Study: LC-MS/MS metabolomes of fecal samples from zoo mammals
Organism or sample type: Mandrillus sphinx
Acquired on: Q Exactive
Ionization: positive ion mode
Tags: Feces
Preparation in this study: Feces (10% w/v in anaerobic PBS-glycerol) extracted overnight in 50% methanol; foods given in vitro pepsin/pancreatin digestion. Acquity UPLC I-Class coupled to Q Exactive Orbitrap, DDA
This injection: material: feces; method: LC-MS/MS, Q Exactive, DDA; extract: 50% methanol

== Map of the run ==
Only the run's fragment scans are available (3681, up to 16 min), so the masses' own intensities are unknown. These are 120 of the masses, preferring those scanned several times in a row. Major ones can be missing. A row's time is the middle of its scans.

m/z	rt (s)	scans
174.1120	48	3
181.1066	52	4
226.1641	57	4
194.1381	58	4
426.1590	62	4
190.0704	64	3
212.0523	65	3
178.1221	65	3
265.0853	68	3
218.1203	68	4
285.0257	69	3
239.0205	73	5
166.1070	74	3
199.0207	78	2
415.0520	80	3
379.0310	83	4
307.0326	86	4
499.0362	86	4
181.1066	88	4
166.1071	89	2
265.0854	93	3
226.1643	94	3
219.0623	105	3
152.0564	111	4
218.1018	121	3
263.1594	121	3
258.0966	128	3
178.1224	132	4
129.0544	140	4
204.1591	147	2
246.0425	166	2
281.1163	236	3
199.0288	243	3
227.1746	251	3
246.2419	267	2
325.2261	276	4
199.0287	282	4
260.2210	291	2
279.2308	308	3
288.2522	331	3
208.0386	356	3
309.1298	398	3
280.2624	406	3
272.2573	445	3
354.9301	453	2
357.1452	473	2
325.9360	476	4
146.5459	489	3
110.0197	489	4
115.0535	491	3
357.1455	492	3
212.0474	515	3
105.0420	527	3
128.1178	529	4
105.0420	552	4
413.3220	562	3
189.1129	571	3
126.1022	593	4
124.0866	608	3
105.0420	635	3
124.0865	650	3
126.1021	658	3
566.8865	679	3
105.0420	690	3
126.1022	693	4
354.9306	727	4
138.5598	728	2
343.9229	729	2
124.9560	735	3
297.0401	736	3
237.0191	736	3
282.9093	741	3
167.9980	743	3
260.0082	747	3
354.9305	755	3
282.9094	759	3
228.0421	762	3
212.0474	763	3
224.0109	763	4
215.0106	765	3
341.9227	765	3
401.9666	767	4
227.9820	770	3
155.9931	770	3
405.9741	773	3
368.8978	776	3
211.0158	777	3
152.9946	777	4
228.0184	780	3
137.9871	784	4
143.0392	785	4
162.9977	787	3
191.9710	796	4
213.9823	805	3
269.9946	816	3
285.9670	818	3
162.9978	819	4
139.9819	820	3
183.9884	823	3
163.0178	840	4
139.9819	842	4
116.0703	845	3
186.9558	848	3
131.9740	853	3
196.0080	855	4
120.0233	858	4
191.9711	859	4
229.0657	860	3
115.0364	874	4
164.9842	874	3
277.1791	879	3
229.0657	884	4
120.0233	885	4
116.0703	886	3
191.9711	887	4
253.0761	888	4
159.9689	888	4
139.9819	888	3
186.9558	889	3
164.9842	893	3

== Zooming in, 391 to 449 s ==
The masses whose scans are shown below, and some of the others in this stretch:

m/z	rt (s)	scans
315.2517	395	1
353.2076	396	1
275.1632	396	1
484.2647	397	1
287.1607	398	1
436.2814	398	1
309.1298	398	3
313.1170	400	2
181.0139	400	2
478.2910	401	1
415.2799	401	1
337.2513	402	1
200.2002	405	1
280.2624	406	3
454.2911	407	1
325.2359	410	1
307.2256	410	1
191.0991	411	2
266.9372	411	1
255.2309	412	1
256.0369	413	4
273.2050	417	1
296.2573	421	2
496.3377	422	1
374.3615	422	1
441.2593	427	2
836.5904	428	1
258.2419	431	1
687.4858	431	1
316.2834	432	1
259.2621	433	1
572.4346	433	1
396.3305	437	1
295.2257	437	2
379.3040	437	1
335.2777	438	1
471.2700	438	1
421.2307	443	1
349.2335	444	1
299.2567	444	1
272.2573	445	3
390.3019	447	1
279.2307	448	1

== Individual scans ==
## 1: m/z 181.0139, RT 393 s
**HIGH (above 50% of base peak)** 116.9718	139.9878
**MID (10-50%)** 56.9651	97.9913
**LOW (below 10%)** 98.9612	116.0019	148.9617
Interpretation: Reads as inorganic or metal-containing ion. Estimated probability 0.80.

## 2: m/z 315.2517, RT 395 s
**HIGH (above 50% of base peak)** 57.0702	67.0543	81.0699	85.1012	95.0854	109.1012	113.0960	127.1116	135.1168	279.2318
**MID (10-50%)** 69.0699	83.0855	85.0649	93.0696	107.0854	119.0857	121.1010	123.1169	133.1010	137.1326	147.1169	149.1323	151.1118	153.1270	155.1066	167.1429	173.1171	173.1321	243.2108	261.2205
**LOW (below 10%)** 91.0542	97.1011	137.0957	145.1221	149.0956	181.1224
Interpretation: A weak lead: FA 18:1;O2, C18H34O4, [M+H]+. Estimated probability 0.67.
Annotated peaks:
- m/z 57.0702 C4H9+
- m/z 67.0543 C5H7+
- m/z 69.0699 C5H9+
- m/z 81.0699 C6H9+
- m/z 83.0855 C6H11+
- m/z 85.0649 C5H9O+
- m/z 85.1012 C6H13+
- m/z 91.0542 C7H7+
- m/z 93.0696 C7H9+
- m/z 95.0854 C7H11+
- m/z 97.1011 C7H13+
- m/z 107.0854 C8H11+
- m/z 109.1012 C8H13+
- m/z 113.0960 C7H13O+
- m/z 119.0857 C9H11+
- m/z 121.1010 C9H13+
- m/z 123.1169 C9H15+
- m/z 127.1116 C8H15O+
- m/z 133.1010 C10H13+
- m/z 135.1168 C10H15+
- m/z 137.0957 C9H13O+
- m/z 137.1326 C10H17+
- m/z 145.1221 C8H17O2+
- m/z 147.1169 C11H15+
- m/z 149.0956 C10H13O+
- m/z 149.1323 C11H17+
- m/z 151.1118 C10H15O+
- m/z 153.1270 C10H17O+
- m/z 155.1066 C9H15O2+
- m/z 167.1429 C11H19O+
- m/z 173.1171 C9H17O3+
- m/z 173.1321 C13H17+
- m/z 243.2108 C18H27+
- m/z 261.2205 C18H29O+ (3 H2O lost)
- m/z 279.2318 C18H31O2+ (2 H2O lost)

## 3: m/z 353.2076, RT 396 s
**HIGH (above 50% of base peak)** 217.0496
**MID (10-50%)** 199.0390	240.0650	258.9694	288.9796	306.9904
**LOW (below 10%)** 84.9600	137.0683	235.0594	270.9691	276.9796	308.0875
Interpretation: Comes out with scan 2, and together they fit one molecule, C18H34O4, as [M+H]+ there and [M+K]+ here. The ion is then C18H34KO4+.

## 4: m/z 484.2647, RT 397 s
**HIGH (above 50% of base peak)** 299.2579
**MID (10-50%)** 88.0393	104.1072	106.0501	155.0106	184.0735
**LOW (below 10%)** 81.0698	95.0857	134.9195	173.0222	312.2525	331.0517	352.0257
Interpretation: A weak lead: LPS 15:0, C21H42NO9P, [M+H]+. Estimated probability 0.62.
Annotated peaks:
- m/z 88.0393 C3H6NO2+
- m/z 95.0857 C7H11+
- m/z 104.1072 C5H14NO+
- m/z 106.0501 C3H8NO3+
- m/z 155.0106 C3H8O5P+
- m/z 184.0735 C5H15NO4P+
- m/z 299.2579 C18H35O3+
- m/z 312.2525 C18H34NO3+

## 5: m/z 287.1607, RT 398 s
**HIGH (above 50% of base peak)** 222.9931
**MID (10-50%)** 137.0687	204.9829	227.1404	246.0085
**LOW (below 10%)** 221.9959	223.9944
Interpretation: Tentative composition C16H24NaO3+. Another ion of the same compound would help confirm this. Much of the strong signal is not assigned to this ion.

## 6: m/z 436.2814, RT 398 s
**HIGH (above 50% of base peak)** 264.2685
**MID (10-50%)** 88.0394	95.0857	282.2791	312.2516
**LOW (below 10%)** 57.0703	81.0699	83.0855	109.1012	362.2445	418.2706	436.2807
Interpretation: A weak lead: LPE O-16:2, C21H42NO6P, [M+H]+. This scan alone may not settle the call. Estimated probability 0.63.
Annotated peaks:
- m/z 57.0703 C4H9+
- m/z 81.0699 C6H9+
- m/z 88.0394 C3H6NO2+
- m/z 95.0857 C7H11+
- m/z 109.1012 C8H13+
- m/z 264.2685 C18H34N+
- m/z 282.2791 C18H36NO+
- m/z 362.2445 C18H37NO4P+ (C3H6O2 lost)
- m/z 418.2706 C21H41NO5P+ (H2O lost)
- m/z 436.2807 C21H43NO6P+ precursor

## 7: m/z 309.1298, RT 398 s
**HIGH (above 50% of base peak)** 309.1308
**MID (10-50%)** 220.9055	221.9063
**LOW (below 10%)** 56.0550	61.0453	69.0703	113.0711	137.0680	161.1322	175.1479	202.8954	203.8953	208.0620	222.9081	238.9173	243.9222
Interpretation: Low-mass fragments fit 113.0711 C5H9N2O+, 69.0703 C5H9+. No formula scored well. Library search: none.

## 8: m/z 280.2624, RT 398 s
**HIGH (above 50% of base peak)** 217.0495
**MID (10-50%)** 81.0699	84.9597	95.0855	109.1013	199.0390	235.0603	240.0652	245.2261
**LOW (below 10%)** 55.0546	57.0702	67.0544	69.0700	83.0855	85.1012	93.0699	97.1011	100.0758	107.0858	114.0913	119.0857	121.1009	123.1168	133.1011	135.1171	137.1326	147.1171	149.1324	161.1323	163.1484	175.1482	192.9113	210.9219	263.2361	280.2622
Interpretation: Ion formula C18H34NO+; adduct and structure open. Another ion of the same compound would help confirm this. Much of the strong signal is not assigned to this ion.

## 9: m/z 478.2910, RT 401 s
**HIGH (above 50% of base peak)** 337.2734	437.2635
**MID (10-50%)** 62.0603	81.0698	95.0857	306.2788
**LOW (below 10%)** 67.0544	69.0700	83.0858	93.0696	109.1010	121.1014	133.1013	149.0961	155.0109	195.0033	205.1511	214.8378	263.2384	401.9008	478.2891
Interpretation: Ion formula C23H45NO7P+; adduct and structure open. Estimated probability 0.98. Likely class: Glycerophospholipids.
Annotated peaks:
- m/z 62.0603 C2H8NO+
- m/z 67.0544 C5H7+
- m/z 69.0700 C5H9+
- m/z 81.0698 C6H9+
- m/z 83.0858 C6H11+
- m/z 93.0696 C7H9+
- m/z 95.0857 C7H11+
- m/z 109.1010 C8H13+
- m/z 121.1014 C9H13+
- m/z 133.1013 C10H13+
- m/z 149.0961 C10H13O+
- m/z 155.0109 C3H8O5P+
- m/z 306.2788 C20H36NO+
- m/z 337.2734 C21H37O3+
- m/z 478.2891 C23H45NO7P+ precursor

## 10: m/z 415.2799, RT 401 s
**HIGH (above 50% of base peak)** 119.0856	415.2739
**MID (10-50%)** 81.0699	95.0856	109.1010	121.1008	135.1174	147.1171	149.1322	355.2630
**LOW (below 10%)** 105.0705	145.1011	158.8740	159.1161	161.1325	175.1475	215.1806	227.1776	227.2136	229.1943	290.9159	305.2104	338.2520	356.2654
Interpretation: Low-mass fragments fit 161.1325 C12H17+, 149.1322 C11H17+, 147.1171 C11H15+, 145.1011 C11H13+, 121.1008 C9H13+, 119.0856 C9H11+, 109.1010 C8H13+, 95.0856 C7H11+, 81.0699 C6H9+. Tentative formulas, best first: C24H40NaO4+ 0.23. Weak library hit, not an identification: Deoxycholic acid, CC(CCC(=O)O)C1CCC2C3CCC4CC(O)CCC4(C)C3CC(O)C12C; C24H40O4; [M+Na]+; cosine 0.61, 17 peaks.

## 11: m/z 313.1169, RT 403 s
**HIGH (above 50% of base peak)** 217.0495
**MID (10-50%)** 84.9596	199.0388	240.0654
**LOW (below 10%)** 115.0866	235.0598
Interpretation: Tentative formulas, best first: C17H17N2O4+ 0.72. If right, neutral C17H16N2O4, [M+H]+. Assuming C17H17N2O4+: assigned ions: 240.0654 C14H10NO3+, 217.0495 C12H9O4+, 199.0388 C12H7O3+. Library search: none.

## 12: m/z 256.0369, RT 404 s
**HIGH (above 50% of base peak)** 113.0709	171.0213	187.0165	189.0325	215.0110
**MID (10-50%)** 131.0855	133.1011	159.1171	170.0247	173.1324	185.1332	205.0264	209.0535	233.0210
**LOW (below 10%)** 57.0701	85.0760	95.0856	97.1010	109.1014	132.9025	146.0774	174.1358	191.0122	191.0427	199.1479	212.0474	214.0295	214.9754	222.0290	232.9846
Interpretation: Low-mass fragments fit 113.0709 C5H9N2O+. No formula scored well. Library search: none.

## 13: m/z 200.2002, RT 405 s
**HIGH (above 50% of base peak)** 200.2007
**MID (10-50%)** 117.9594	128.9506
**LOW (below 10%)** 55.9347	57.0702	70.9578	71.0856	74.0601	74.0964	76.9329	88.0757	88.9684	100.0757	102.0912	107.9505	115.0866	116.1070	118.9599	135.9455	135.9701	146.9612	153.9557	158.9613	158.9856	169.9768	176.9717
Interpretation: Ion formula C12H26NO+; adduct and structure open.

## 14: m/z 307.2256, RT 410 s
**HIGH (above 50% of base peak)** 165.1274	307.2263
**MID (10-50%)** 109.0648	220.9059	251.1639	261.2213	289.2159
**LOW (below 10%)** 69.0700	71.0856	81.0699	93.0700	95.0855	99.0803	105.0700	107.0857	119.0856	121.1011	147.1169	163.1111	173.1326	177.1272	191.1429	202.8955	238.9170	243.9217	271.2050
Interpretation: Ion formula C19H31O3+; adduct and structure open. Estimated probability 0.99.
Annotated peaks:
- m/z 69.0700 C5H9+
- m/z 71.0856 C5H11+
- m/z 81.0699 C6H9+
- m/z 93.0700 C7H9+
- m/z 95.0855 C7H11+
- m/z 99.0803 C6H11O+
- m/z 107.0857 C8H11+
- m/z 109.0648 C7H9O+
- m/z 119.0856 C9H11+
- m/z 147.1169 C11H15+
- m/z 163.1111 C11H15O+
- m/z 165.1274 C11H17O+
- m/z 173.1326 C13H17+
- m/z 177.1272 C12H17O+
- m/z 191.1429 C13H19O+
- m/z 251.1639 C15H23O3+ (C4H8 lost)
- m/z 261.2213 C18H29O+ (CH2O2 lost)
- m/z 289.2159 C19H29O2+ (H2O lost)
- m/z 307.2263 C19H31O3+ precursor

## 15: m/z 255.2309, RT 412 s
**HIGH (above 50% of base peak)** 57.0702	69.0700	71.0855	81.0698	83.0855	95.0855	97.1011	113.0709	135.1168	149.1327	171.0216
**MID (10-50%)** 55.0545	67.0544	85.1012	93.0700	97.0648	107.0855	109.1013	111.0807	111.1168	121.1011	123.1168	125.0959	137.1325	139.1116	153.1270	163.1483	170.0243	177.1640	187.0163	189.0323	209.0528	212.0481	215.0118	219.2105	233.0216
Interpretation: Ion formula C16H31O2+; adduct and structure open. Estimated probability 0.98. Likely class: Fatty Acyls.
Annotated peaks:
- m/z 55.0545 C4H7+
- m/z 57.0702 C4H9+
- m/z 67.0544 C5H7+
- m/z 69.0700 C5H9+
- m/z 71.0855 C5H11+
- m/z 81.0698 C6H9+
- m/z 83.0855 C6H11+
- m/z 85.1012 C6H13+
- m/z 93.0700 C7H9+
- m/z 95.0855 C7H11+
- m/z 97.0648 C6H9O+
- m/z 97.1011 C7H13+
- m/z 107.0855 C8H11+
- m/z 109.1013 C8H13+
- m/z 111.0807 C7H11O+
- m/z 111.1168 C8H15+
- m/z 121.1011 C9H13+
- m/z 123.1168 C9H15+
- m/z 125.0959 C8H13O+
- m/z 135.1168 C10H15+
- m/z 137.1325 C10H17+
- m/z 139.1116 C9H15O+
- m/z 153.1270 C10H17O+
- m/z 177.1640 C13H21+
- m/z 219.2105 C16H27+ (2 H2O lost)

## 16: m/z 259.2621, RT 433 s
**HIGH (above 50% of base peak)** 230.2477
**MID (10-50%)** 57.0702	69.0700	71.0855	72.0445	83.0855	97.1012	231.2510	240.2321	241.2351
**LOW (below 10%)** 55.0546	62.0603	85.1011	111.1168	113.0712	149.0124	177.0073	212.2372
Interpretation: Likely formula C16H34O2 ([M+H]+, ion C16H35O2+). Much of the strong signal is not assigned to this ion.

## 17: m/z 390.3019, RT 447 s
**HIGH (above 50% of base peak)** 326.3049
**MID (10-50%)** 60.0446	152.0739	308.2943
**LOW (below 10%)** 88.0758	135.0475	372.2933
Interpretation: Likely formula C21H43NO3S ([M+H]+, ion C21H44NO3S+). Estimated probability 0.95.
Candidates for C21H43NO3S [M+H]+, with the chance of each:
- CCCCCCCCCCCCCCCC(=O)NC(CO)CCS(C)=O (in silico) 0.20
- other 0.80
Annotated peaks:
- m/z 60.0446 C2H6NO+
- m/z 135.0475 C5H11O2S+
- m/z 152.0739 C5H14NO2S+
- m/z 308.2943 C20H38NO+
- m/z 326.3049 C20H40NO2+ (CH4OS lost)
- m/z 372.2933 C21H42NO2S+ (H2O lost)

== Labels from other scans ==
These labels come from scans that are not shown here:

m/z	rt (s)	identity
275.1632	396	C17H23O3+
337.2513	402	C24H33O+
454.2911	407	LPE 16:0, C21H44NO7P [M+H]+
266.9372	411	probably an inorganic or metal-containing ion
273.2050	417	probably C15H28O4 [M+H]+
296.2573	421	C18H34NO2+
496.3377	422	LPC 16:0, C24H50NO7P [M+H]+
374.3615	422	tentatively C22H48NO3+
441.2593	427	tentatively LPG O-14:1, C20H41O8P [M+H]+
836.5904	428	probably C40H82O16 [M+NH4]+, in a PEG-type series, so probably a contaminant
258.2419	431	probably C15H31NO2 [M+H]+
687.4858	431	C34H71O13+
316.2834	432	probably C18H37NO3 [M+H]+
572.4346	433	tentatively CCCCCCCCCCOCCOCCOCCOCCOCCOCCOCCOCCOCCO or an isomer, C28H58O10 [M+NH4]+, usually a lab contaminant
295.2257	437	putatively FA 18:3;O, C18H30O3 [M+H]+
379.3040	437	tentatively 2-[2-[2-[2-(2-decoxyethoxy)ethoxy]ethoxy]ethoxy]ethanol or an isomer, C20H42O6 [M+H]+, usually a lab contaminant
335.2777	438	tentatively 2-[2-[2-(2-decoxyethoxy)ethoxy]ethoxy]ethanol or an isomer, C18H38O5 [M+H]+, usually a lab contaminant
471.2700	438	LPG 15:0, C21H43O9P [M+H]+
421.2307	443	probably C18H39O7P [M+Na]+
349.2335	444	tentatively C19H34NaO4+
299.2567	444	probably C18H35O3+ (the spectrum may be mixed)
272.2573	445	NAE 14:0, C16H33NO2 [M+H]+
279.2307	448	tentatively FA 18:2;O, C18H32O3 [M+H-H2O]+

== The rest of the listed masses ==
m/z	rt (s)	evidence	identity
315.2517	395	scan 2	tentatively FA 18:1;O2, C18H34O4 [M+H]+
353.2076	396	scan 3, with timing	probably [M+K]+ of the molecule that gives 315.2517 (tentatively FA 18:1;O2)
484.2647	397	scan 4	tentatively LPS 15:0, C21H42NO9P [M+H]+
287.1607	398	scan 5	tentatively C16H24NaO3+ (the spectrum may be mixed)
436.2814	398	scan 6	tentatively LPE O-16:2, C21H42NO6P [M+H]+
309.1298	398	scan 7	unlabelled
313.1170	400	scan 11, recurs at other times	unlabelled (perhaps background, or a peak's tail)
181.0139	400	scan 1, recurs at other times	probably an inorganic or metal-containing ion (perhaps background, or a peak's tail)
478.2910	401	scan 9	C23H45NO7P+
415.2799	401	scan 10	unlabelled
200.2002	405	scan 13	probably C12H26NO+
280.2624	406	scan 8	probably C18H34NO+ (the spectrum may be mixed)
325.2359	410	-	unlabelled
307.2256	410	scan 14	C19H31O3+
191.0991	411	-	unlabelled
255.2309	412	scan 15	C16H31O2+
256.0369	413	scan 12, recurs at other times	unlabelled (perhaps background, or a peak's tail)
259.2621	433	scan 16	probably C16H34O2 [M+H]+ (the spectrum may be mixed)
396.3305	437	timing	probably [M+NH4]+ of the molecule that gives 379.3040 (C20H42O6), usually a lab contaminant
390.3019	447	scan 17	probably C21H43NO3S [M+H]+

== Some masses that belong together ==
- At 395 s, 2 masses probably come from one molecule, tentatively FA 18:1;O2 (C18H34O4): 315.2517 [M+H]+ and 353.2076 [M+K]+.
- At 437 s, 2 masses probably come from one molecule, tentatively 2-[2-[2-[2-(2-decoxyethoxy)ethoxy]ethoxy]ethoxy]ethanol or an isomer (C20H42O6), usually a lab contaminant: 379.3040 [M+H]+ and 396.3305 [M+NH4]+.